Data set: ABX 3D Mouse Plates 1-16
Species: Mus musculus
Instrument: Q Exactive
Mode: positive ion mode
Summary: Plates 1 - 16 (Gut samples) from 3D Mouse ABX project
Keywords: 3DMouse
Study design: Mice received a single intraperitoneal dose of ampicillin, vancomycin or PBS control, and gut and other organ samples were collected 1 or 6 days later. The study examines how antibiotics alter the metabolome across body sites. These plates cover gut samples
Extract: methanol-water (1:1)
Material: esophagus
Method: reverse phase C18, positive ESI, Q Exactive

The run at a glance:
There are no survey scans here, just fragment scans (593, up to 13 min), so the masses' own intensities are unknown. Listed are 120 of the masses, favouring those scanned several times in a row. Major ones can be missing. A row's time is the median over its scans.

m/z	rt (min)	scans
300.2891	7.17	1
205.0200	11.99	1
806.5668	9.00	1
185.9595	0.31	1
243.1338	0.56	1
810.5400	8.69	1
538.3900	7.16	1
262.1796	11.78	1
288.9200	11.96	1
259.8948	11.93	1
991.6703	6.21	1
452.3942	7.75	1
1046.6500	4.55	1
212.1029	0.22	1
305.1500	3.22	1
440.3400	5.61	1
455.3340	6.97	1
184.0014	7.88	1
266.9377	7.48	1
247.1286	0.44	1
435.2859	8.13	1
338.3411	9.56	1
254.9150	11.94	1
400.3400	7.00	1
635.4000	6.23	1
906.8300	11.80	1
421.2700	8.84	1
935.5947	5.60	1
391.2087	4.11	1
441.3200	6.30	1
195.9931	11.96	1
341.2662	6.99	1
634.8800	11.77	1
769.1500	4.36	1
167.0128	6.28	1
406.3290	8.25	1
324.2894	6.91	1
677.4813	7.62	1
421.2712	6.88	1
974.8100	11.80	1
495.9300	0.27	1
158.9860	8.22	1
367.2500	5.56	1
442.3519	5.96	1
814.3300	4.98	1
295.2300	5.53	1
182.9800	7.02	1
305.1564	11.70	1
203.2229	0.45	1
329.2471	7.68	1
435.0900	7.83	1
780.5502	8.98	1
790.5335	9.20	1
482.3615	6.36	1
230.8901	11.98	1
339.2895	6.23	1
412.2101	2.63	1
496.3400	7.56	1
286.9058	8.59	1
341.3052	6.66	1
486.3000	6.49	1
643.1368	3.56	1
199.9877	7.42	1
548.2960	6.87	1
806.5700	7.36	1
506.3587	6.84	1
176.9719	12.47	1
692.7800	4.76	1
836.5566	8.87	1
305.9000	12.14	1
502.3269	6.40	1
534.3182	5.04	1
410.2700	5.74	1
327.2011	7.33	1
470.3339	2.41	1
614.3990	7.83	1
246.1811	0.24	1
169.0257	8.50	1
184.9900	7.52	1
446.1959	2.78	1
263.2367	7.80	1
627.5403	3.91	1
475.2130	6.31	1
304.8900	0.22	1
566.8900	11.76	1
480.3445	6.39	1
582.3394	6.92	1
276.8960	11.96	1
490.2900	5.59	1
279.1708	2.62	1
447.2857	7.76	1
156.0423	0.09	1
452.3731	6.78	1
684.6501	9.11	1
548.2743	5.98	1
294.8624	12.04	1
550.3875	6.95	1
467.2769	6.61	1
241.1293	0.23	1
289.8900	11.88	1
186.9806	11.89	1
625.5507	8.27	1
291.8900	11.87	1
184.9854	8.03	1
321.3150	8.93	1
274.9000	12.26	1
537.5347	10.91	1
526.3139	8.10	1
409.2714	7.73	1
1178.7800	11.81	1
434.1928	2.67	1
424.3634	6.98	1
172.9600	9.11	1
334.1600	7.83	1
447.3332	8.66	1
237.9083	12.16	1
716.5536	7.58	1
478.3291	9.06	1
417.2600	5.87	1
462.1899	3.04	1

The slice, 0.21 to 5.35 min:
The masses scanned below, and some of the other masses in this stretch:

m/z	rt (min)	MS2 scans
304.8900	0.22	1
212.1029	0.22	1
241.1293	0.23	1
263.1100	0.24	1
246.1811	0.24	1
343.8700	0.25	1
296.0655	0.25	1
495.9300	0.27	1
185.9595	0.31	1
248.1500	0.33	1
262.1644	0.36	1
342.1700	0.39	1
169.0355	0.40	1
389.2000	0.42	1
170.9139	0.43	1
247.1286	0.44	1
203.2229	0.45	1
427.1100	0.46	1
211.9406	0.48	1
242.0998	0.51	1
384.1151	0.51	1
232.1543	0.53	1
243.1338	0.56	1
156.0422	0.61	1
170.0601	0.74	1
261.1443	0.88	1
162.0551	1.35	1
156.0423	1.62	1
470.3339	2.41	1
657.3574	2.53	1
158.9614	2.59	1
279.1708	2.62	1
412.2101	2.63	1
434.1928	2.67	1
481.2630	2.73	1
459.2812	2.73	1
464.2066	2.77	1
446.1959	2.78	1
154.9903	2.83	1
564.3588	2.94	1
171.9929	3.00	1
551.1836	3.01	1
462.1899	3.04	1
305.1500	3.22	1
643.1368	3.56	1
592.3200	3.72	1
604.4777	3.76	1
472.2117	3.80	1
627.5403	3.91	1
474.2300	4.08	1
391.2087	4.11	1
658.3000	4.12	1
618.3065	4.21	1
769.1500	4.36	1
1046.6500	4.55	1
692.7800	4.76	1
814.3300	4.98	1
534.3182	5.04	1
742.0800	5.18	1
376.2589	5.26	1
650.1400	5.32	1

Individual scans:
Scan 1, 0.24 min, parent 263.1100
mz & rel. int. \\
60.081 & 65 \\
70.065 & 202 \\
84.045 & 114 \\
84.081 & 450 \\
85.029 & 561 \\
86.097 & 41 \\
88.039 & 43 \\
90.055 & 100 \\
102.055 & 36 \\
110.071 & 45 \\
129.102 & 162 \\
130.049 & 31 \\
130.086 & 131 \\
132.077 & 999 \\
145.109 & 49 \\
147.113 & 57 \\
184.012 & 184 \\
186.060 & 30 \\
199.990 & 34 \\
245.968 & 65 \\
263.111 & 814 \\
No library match. Tentative formulas, best first: C7H15N6O5+, score 0.13. Low-mass fragments fit 147.113 C6H15N2O2+, 130.086 C6H12NO2+, 129.102 C6H13N2O+, 90.055 C3H8NO2+, 85.029 C4H5O2+, 84.081 C5H10N+, 84.045 C4H6NO+, 70.065 C4H8N+, 60.081 C3H10N+.

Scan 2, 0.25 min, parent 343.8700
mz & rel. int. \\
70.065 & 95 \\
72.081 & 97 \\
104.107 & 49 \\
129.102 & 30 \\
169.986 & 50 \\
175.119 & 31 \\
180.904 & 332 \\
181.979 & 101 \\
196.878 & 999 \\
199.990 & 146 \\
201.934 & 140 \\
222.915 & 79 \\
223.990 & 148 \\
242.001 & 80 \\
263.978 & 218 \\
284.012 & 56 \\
Reads as inorganic or metal-containing ion. (p = 0.80)

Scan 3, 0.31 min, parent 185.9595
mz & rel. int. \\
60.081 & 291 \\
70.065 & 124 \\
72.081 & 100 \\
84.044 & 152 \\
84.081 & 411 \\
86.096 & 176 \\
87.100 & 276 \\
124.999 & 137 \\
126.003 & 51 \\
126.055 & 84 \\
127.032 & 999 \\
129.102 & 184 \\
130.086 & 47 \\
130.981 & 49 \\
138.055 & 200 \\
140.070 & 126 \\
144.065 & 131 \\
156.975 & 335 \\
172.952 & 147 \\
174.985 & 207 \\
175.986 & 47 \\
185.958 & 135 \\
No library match. No confident formula.

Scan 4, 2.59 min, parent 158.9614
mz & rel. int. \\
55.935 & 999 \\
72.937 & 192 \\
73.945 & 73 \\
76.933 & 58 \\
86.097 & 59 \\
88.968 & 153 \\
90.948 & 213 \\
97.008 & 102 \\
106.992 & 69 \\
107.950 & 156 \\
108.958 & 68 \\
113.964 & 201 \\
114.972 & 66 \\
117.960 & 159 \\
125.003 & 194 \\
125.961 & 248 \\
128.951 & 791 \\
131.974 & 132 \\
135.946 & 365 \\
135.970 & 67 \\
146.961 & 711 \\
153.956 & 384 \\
Reads as salt cluster ion. (p = 0.80)

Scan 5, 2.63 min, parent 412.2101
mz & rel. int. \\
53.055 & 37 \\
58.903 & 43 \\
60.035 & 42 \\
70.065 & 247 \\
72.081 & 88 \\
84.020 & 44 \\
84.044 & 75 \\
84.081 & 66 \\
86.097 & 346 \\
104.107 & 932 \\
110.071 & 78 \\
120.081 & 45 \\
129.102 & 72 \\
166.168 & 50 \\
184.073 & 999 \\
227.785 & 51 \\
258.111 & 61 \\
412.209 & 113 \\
Ion formula probably C17H35NO8P+. (p = 0.53).
Peak formulas, by exact mass: 70.065: C4H8N+; 72.081: C4H10N+; 84.044: C4H6NO+; 84.081: C5H10N+; 86.097: C5H12N+; 104.107: C5H14NO+; 120.081: C8H10N+; 184.073: C5H15NO4P+; 258.111: C8H21NO6P+ (C9H14O2 lost); 412.209: precursor

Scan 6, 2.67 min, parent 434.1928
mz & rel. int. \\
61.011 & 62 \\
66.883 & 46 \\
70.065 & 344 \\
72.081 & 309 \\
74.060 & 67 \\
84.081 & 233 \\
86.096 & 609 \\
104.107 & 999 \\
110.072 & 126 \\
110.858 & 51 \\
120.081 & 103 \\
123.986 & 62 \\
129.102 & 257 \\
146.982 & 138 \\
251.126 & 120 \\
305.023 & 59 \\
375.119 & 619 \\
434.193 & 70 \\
A weak lead: LPC 9:1;O, C17H34NO8P, [M+Na]+. (p = 0.92).
Peak formulas, by exact mass: 70.065: C4H8N+; 72.081: C4H10N+; 74.060: C3H8NO+; 84.081: C5H10N+; 86.096: C5H12N+; 104.107: C5H14NO+; 120.081: C8H10N+; 146.982: C2H5NaO4P+; 251.126: C12H20NaO4+ (C5H14NO4P lost); 375.119: C14H25NaO8P+ (C3H9N lost); 434.193: precursor

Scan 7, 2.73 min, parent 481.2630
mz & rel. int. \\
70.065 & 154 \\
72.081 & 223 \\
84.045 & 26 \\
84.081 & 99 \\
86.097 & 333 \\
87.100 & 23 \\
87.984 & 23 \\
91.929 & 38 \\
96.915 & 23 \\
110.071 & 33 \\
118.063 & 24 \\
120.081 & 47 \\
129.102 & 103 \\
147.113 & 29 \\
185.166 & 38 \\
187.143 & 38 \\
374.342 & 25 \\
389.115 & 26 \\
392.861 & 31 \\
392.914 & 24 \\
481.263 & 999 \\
Ion formula probably C21H38N4NaO7+. This ion alone may not settle the call. (p = 0.66).
Peak formulas, by exact mass: 70.065: C4H8N+; 72.081: C4H10N+; 84.045: C4H6NO+; 84.081: C5H10N+; 86.097: C5H12N+; 110.071: C5H8N3+; 118.063: C6H9NNa+; 120.081: C8H10N+; 129.102: C6H13N2O+; 147.113: C6H15N2O2+; 185.166: C10H21N2O+; 187.143: C9H19N2O2+; 481.263: precursor

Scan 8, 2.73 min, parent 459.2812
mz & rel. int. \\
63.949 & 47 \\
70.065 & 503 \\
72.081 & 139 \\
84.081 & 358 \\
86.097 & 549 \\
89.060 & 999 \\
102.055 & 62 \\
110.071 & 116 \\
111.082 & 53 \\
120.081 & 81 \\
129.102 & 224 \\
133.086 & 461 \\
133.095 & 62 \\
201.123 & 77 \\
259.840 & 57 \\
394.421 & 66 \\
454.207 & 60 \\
Ion C21H39N4O7+, likely [M+H]+ of C21H38N4O7; structure open. This scan alone may not settle the call. (p = 0.90).
Peak formulas, by exact mass: 70.065: C4H8N+; 72.081: C4H10N+; 84.081: C5H10N+; 86.097: C5H12N+; 89.060: C4H9O2+; 102.055: C4H8NO2+; 110.071: C5H8N3+; 120.081: C8H10N+; 129.102: C6H13N2O+; 133.086: C6H13O3+; 201.123: C9H17N2O3+

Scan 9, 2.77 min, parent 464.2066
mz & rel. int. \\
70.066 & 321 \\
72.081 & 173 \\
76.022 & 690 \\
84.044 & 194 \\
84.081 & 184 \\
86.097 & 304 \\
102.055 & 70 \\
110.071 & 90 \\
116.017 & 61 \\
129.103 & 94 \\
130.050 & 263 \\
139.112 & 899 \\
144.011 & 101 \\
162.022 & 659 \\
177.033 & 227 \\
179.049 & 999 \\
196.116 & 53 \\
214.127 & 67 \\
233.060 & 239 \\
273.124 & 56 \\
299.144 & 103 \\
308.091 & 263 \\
C19H33N3O8S, [M+H]+: 4-hydroxynonenal glutathione or an isomer (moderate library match). CCCCCC(O)C(CC=O)SCC(NC(=O)CCC(N)C(=O)O)C(=O)NCC(=O)O.
Peak formulas, by exact mass: 76.022: C2H6NS+; 84.044: C4H6NO+; 84.081: C5H10N+; 86.097: C5H12N+; 116.017: C4H6NOS+; 130.050: C5H8NO3+; 139.112: C9H15O+; 162.022: C5H8NO3S+; 196.116: C11H18NS+; 308.091: C10H18N3O6S+ (C9H16O2 lost)

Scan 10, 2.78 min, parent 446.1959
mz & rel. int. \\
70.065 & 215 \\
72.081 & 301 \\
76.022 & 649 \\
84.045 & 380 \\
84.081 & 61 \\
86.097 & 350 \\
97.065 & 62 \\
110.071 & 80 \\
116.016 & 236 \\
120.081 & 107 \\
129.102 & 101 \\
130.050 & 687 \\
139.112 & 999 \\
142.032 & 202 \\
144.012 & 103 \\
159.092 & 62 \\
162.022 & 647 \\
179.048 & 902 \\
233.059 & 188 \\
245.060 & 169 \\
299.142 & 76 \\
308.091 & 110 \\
Comes out with scan 9, and the two masses fit one molecule, C19H33N3O8S, as [M+H]+ there and [M+H-H2O]+ here. That would make the ion C19H32N3O7S+.
Peak formulas, by exact mass: 70.065: C4H8N+; 72.081: C4H10N+; 76.022: C2H6NS+; 84.045: C4H6NO+; 84.081: C5H10N+; 86.097: C5H12N+; 97.065: C6H9O+; 110.071: C5H8N3+; 116.016: C4H6NOS+; 120.081: C8H10N+; 129.102: C6H13N2O+; 130.050: C5H8NO3+; 139.112: C9H15O+; 142.032: C6H8NOS+; 144.012: C5H6NO2S+; 159.092: C10H11N2+; 162.022: C5H8NO3S+; 299.142: C14H23N2O3S+ (C5H9NO4 lost); 308.091: C10H18N3O6S+ (C9H14O lost)
Possible structures (probability): 6% GSHNA, CCCCCC1OC(O)CC1SCC(NC(=O)CCC(N)C(=O)O)C(=O)NCC(=O)O as [M+H-H2O]+; 4% CCCCC=CC(CC=O)SCC(NC(=O)CCC(N)C(=O)O)C(=O)NCC(=O)O as [M+H]+; 3% 4-hydroxynonenal glutathione, CCCCCC(O)C(CC=O)SCC(NC(=O)CCC(N)C(=O)O)C(=O)NCC(=O)O as [M+H-H2O]+; 87% none of these

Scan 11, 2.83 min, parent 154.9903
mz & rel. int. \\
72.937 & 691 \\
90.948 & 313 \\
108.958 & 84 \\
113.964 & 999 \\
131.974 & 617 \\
Reads as inorganic or metal-containing ion. (p = 0.80)

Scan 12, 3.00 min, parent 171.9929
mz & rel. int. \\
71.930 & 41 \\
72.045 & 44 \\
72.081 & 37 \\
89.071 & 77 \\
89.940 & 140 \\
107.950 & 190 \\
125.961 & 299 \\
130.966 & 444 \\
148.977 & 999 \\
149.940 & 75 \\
Reads as inorganic or metal-containing ion. (p = 0.80)

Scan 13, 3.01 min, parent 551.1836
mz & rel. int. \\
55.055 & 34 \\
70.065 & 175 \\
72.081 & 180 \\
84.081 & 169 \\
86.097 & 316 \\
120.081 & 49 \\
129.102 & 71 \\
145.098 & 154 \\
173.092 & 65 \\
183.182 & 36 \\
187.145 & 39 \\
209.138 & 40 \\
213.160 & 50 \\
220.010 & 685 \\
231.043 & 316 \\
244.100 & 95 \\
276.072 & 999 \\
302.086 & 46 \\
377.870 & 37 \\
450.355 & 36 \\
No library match. No confident formula. Low-mass fragments fit 173.092 C7H13N2O3+, 145.098 C6H13N2O2+, 129.102 C6H13N2O+, 86.097 C5H12N+, 84.081 C5H10N+, 72.081 C4H10N+, 70.065 C4H8N+.

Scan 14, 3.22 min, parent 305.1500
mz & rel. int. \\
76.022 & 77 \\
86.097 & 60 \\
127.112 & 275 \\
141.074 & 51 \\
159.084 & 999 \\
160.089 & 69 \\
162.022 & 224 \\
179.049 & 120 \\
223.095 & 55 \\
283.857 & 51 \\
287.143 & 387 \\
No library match. No confident formula. Low-mass fragments fit 127.112 C8H15O+, 86.097 C5H12N+.

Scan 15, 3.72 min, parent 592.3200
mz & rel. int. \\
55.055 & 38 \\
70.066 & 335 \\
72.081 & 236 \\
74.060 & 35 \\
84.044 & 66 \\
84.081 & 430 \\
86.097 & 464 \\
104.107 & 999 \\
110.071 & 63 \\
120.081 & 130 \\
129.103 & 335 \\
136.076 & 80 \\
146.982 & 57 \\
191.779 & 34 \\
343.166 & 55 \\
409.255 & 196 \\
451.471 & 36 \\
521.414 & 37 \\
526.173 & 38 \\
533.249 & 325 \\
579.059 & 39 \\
Ion formula probably C26H52NNaO10P+. (p = 0.69). Class: Glycerophospholipids.
Peak formulas, by exact mass: 70.066: C4H8N+; 72.081: C4H10N+; 84.044: C4H6NO+; 84.081: C5H10N+; 86.097: C5H12N+; 104.107: C5H14NO+; 120.081: C8H10N+; 136.076: C8H10NO+; 146.982: C2H5NaO4P+; 409.255: C21H38NaO6+ (C5H14NO4P lost); 533.249: C23H43NaO10P+ (C3H9N lost)

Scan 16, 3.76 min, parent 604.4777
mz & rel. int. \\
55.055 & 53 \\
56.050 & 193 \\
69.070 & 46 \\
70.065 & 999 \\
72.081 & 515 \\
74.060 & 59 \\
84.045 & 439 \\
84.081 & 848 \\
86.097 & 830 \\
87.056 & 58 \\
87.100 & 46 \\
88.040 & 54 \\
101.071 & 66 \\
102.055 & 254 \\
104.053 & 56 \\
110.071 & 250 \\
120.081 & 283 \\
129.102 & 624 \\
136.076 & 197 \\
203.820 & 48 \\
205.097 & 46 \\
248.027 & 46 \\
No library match. No confident formula. Low-mass fragments fit 136.076 C8H10NO+, 129.102 C6H13N2O+, 120.081 C8H10N+, 110.071 C5H8N3+, 102.055 C4H8NO2+, 101.071 C4H9N2O+, 88.040 C3H6NO2+, 87.056 C3H7N2O+, 86.097 C5H12N+, 84.081 C5H10N+, 84.045 C4H6NO+, 74.060 C3H8NO+, 72.081 C4H10N+, 70.065 C4H8N+, 56.050 C3H6N+, 55.055 C4H7+.

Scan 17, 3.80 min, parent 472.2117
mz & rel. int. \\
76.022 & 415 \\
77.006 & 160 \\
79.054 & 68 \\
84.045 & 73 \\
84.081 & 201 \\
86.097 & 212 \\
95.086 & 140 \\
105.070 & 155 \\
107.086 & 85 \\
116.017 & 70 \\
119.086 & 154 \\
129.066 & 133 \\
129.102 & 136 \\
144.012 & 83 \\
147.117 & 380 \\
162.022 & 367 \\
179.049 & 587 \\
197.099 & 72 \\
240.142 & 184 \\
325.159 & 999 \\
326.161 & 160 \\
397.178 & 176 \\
Ion C21H34N3O7S+, likely [M+H]+ of C21H33N3O7S; structure open. (p = 0.89). Class: Carboxylic acids and derivatives.
Peak formulas, by exact mass: 76.022: C2H6NS+; 77.006: C2H5OS+; 79.054: C6H7+; 84.045: C4H6NO+; 84.081: C5H10N+; 86.097: C5H12N+; 95.086: C7H11+; 105.070: C8H9+; 107.086: C8H11+; 116.017: C4H6NOS+; 119.086: C9H11+; 129.066: C5H9N2O2+; 129.102: C6H13N2O+; 144.012: C5H6NO2S+; 147.117: C11H15+; 162.022: C5H8NO3S+; 197.099: C11H17OS+; 240.142: C13H22NOS+; 325.159: C16H25N2O3S+ (C5H9NO4 lost); 397.178: C19H29N2O5S+ (C2H5NO2 lost)

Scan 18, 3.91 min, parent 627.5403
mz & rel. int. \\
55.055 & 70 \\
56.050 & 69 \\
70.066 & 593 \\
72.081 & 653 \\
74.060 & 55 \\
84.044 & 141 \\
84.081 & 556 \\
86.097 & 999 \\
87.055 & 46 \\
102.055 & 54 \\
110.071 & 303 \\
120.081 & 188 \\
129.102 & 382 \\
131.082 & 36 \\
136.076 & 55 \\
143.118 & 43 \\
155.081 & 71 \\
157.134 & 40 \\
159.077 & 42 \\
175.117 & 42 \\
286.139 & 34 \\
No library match. No confident formula. Low-mass fragments fit 155.081 C7H11N2O2+, 136.076 C8H10NO+, 129.102 C6H13N2O+, 120.081 C8H10N+, 110.071 C5H8N3+, 102.055 C4H8NO2+, 86.097 C5H12N+, 84.081 C5H10N+, 84.044 C4H6NO+, 74.060 C3H8NO+, 72.081 C4H10N+, 70.066 C4H8N+, 56.050 C3H6N+, 55.055 C4H7+.

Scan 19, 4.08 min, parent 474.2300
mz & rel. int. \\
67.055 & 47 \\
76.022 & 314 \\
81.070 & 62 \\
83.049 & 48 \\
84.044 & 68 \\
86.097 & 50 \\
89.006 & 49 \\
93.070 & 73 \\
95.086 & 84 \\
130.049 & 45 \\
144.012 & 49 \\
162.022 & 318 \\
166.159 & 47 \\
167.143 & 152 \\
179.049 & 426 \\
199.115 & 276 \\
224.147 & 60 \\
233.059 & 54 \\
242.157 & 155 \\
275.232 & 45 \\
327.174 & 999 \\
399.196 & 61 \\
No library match. Tentative formulas, best first: C26H36NO5S+, score 0.77. If C26H36NO5S+: fragments: 327.174 C24H23O+, 242.157 C13H24NOS+, 233.059 C16H9O2+, 224.147 C13H22NS+, 199.115 C11H19OS+, 179.049 C13H7O+, 167.143 C11H19O+, 166.159 C11H20N+, 162.022 C5H8NO3S+, 144.012 C5H6NO2S+, 130.049 C5H8NO3+, 95.086 C7H11+, 93.070 C7H9+, 89.006 C3H5OS+, 86.097 C5H12N+, 84.044 C4H6NO+, 83.049 C5H7O+, 81.070 C6H9+, 76.022 C2H6NS+, 67.055 C5H7+.

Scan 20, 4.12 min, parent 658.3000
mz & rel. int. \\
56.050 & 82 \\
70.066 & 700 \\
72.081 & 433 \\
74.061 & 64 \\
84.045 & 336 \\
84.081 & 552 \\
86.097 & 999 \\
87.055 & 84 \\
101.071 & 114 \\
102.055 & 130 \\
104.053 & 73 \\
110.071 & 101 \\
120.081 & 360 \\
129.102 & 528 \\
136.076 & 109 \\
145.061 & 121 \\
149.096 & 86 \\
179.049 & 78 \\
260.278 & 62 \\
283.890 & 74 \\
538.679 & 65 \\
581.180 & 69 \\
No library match. No confident formula. Low-mass fragments fit 149.096 C10H13O+, 145.061 C5H9N2O3+, 136.076 C8H10NO+, 129.102 C6H13N2O+, 120.081 C8H10N+, 110.071 C5H8N3+, 102.055 C4H8NO2+, 101.071 C4H9N2O+, 87.055 C3H7N2O+, 86.097 C5H12N+, 84.081 C5H10N+, 84.045 C4H6NO+, 74.061 C3H8NO+, 72.081 C4H10N+, 70.066 C4H8N+, 56.050 C3H6N+.

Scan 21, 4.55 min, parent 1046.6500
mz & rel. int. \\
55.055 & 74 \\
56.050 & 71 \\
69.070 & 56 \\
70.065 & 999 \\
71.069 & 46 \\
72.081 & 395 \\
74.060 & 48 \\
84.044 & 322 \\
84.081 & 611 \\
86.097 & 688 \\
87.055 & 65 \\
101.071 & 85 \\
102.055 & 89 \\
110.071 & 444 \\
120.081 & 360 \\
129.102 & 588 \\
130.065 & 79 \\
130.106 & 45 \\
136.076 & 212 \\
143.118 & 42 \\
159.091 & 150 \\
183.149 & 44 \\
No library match. No confident formula. Low-mass fragments fit 159.091 C10H11N2+, 136.076 C8H10NO+, 130.065 C9H8N+, 129.102 C6H13N2O+, 120.081 C8H10N+, 110.071 C5H8N3+, 102.055 C4H8NO2+, 101.071 C4H9N2O+, 87.055 C3H7N2O+, 86.097 C5H12N+, 84.081 C5H10N+, 84.044 C4H6NO+, 72.081 C4H10N+, 70.065 C4H8N+, 69.070 C5H9+, 56.050 C3H6N+, 55.055 C4H7+.

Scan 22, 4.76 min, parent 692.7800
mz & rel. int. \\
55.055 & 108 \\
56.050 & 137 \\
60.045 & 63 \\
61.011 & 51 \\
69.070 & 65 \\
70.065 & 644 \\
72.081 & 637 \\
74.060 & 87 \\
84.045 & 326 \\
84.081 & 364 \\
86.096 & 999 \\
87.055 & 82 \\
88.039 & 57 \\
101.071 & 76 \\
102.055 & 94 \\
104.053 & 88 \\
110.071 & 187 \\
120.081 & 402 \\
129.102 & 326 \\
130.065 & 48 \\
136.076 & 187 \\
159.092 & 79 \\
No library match. No confident formula. Low-mass fragments fit 159.092 C10H11N2+, 136.076 C8H10NO+, 129.102 C6H13N2O+, 120.081 C8H10N+, 110.071 C5H8N3+, 102.055 C4H8NO2+, 101.071 C4H9N2O+, 88.039 C3H6NO2+, 87.055 C3H7N2O+, 86.096 C5H12N+, 84.081 C5H10N+, 84.045 C4H6NO+, 74.060 C3H8NO+, 72.081 C4H10N+, 70.065 C4H8N+, 69.070 C5H9+, 60.045 C2H6NO+, 56.050 C3H6N+, 55.055 C4H7+.

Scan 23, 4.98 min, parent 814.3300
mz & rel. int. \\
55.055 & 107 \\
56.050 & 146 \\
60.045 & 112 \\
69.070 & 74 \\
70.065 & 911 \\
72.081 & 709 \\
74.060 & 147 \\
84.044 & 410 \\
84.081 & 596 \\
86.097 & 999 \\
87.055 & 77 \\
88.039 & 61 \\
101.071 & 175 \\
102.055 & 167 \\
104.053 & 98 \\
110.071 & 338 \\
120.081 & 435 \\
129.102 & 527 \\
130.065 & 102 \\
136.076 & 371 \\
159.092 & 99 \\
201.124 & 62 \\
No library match. No confident formula. Low-mass fragments fit 159.092 C10H11N2+, 136.076 C8H10NO+, 130.065 C9H8N+, 129.102 C6H13N2O+, 120.081 C8H10N+, 110.071 C5H8N3+, 102.055 C4H8NO2+, 101.071 C4H9N2O+, 88.039 C3H6NO2+, 87.055 C3H7N2O+, 86.097 C5H12N+, 84.081 C5H10N+, 84.044 C4H6NO+, 74.060 C3H8NO+, 72.081 C4H10N+, 70.065 C4H8N+, 69.070 C5H9+, 60.045 C2H6NO+, 56.050 C3H6N+, 55.055 C4H7+.

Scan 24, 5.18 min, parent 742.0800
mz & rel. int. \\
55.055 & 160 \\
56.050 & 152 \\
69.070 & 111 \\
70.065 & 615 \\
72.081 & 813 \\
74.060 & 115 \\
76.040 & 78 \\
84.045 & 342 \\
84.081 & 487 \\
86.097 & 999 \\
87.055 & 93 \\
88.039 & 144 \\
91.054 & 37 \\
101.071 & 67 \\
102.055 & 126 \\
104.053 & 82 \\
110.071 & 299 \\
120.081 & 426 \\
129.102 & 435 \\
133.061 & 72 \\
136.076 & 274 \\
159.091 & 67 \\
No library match. No confident formula. Low-mass fragments fit 159.091 C10H11N2+, 136.076 C8H10NO+, 129.102 C6H13N2O+, 120.081 C8H10N+, 110.071 C5H8N3+, 102.055 C4H8NO2+, 101.071 C4H9N2O+, 88.039 C3H6NO2+, 87.055 C3H7N2O+, 86.097 C5H12N+, 84.081 C5H10N+, 84.045 C4H6NO+, 76.040 C2H6NO2+, 74.060 C3H8NO+, 72.081 C4H10N+, 70.065 C4H8N+, 69.070 C5H9+, 56.050 C3H6N+, 55.055 C4H7+.

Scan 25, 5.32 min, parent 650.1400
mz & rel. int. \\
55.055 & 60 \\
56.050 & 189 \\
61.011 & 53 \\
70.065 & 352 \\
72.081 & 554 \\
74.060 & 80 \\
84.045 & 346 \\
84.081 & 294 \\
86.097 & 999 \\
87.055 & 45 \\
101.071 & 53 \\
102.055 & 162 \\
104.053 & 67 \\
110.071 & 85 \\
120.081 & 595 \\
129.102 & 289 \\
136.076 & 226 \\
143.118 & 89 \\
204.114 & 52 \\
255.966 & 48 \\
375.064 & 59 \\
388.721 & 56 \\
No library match. No confident formula. Low-mass fragments fit 143.118 C7H15N2O+, 136.076 C8H10NO+, 129.102 C6H13N2O+, 120.081 C8H10N+, 110.071 C5H8N3+, 102.055 C4H8NO2+, 101.071 C4H9N2O+, 86.097 C5H12N+, 84.081 C5H10N+, 84.045 C4H6NO+, 74.060 C3H8NO+, 72.081 C4H10N+, 70.065 C4H8N+, 56.050 C3H6N+, 55.055 C4H7+.

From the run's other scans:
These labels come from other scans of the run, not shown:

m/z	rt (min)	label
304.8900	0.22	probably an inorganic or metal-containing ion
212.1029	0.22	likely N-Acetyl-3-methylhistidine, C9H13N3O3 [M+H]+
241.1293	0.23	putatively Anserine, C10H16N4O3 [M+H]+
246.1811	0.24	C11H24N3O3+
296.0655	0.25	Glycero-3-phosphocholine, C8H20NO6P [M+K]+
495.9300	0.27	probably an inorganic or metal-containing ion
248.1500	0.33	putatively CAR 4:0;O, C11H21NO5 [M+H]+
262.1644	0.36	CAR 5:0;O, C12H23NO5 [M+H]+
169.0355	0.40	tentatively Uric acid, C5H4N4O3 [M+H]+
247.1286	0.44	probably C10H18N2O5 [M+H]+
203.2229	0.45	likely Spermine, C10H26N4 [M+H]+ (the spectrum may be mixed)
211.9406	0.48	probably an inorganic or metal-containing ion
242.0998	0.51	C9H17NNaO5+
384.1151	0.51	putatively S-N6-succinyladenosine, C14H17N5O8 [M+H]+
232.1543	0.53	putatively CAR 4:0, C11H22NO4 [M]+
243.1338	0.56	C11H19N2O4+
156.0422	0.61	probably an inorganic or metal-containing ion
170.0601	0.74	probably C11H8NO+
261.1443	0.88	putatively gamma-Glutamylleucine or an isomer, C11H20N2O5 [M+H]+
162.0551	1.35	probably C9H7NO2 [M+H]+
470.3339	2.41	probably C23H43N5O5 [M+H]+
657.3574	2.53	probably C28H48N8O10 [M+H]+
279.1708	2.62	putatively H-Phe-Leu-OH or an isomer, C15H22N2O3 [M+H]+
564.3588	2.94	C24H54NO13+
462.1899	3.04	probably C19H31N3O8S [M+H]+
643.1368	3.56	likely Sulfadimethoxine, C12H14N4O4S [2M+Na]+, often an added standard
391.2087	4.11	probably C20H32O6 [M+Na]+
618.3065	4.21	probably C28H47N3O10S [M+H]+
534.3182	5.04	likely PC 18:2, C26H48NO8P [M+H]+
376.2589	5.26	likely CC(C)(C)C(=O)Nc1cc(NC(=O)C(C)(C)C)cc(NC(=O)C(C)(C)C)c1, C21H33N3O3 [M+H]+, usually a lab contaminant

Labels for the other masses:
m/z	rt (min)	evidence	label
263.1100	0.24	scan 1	unknown
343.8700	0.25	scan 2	probably an inorganic or metal-containing ion
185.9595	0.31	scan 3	unknown
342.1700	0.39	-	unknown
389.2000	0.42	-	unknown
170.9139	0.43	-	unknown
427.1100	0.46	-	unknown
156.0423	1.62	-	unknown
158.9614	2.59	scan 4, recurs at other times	probably a salt cluster ion (perhaps background, or a peak's tail)
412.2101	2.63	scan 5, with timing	probably [M+H]+ of the molecule that gives 434.1928 (tentatively LPC 9:1;O)
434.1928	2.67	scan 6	tentatively LPC 9:1;O, C17H34NO8P [M+Na]+
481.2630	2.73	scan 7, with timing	probably [M+Na]+ of the molecule that gives 459.2812 (C21H38N4O7)
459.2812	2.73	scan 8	probably C21H38N4O7 [M+H]+
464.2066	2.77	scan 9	tentatively 4-hydroxynonenal glutathione or an isomer, C19H33N3O8S [M+H]+
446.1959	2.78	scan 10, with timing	probably [M+H-H2O]+ of the molecule that gives 464.2066 (tentatively 4-hydroxynonenal glutathione or an isomer)
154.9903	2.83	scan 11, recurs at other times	probably an inorganic or metal-containing ion (perhaps background, or a peak's tail)
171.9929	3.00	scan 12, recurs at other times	probably an inorganic or metal-containing ion (perhaps background, or a peak's tail)
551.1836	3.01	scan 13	unknown
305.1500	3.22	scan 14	unknown
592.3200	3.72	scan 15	tentatively C26H52NNaO10P+
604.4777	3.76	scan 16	unknown
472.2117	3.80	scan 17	probably C21H33N3O7S [M+H]+
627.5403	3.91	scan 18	unknown
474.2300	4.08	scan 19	unknown
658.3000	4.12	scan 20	unknown
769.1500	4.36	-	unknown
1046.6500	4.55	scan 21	unknown
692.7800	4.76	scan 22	unknown
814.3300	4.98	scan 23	unknown
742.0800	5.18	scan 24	unknown
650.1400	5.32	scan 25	unknown

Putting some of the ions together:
- At 2.67 min, 2 masses probably come from one molecule, tentatively LPC 9:1;O (C17H34NO8P): 434.1928 [M+Na]+ and 412.2101 [M+H]+.
- At 2.73 min, 2 masses probably come from one molecule, C21H38N4O7: 459.2812 [M+H]+ and 481.2630 [M+Na]+.
- At 2.77 min, 2 masses probably come from one molecule, tentatively 4-hydroxynonenal glutathione or an isomer (C19H33N3O8S): 464.2066 [M+H]+ and 446.1959 [M+H-H2O]+.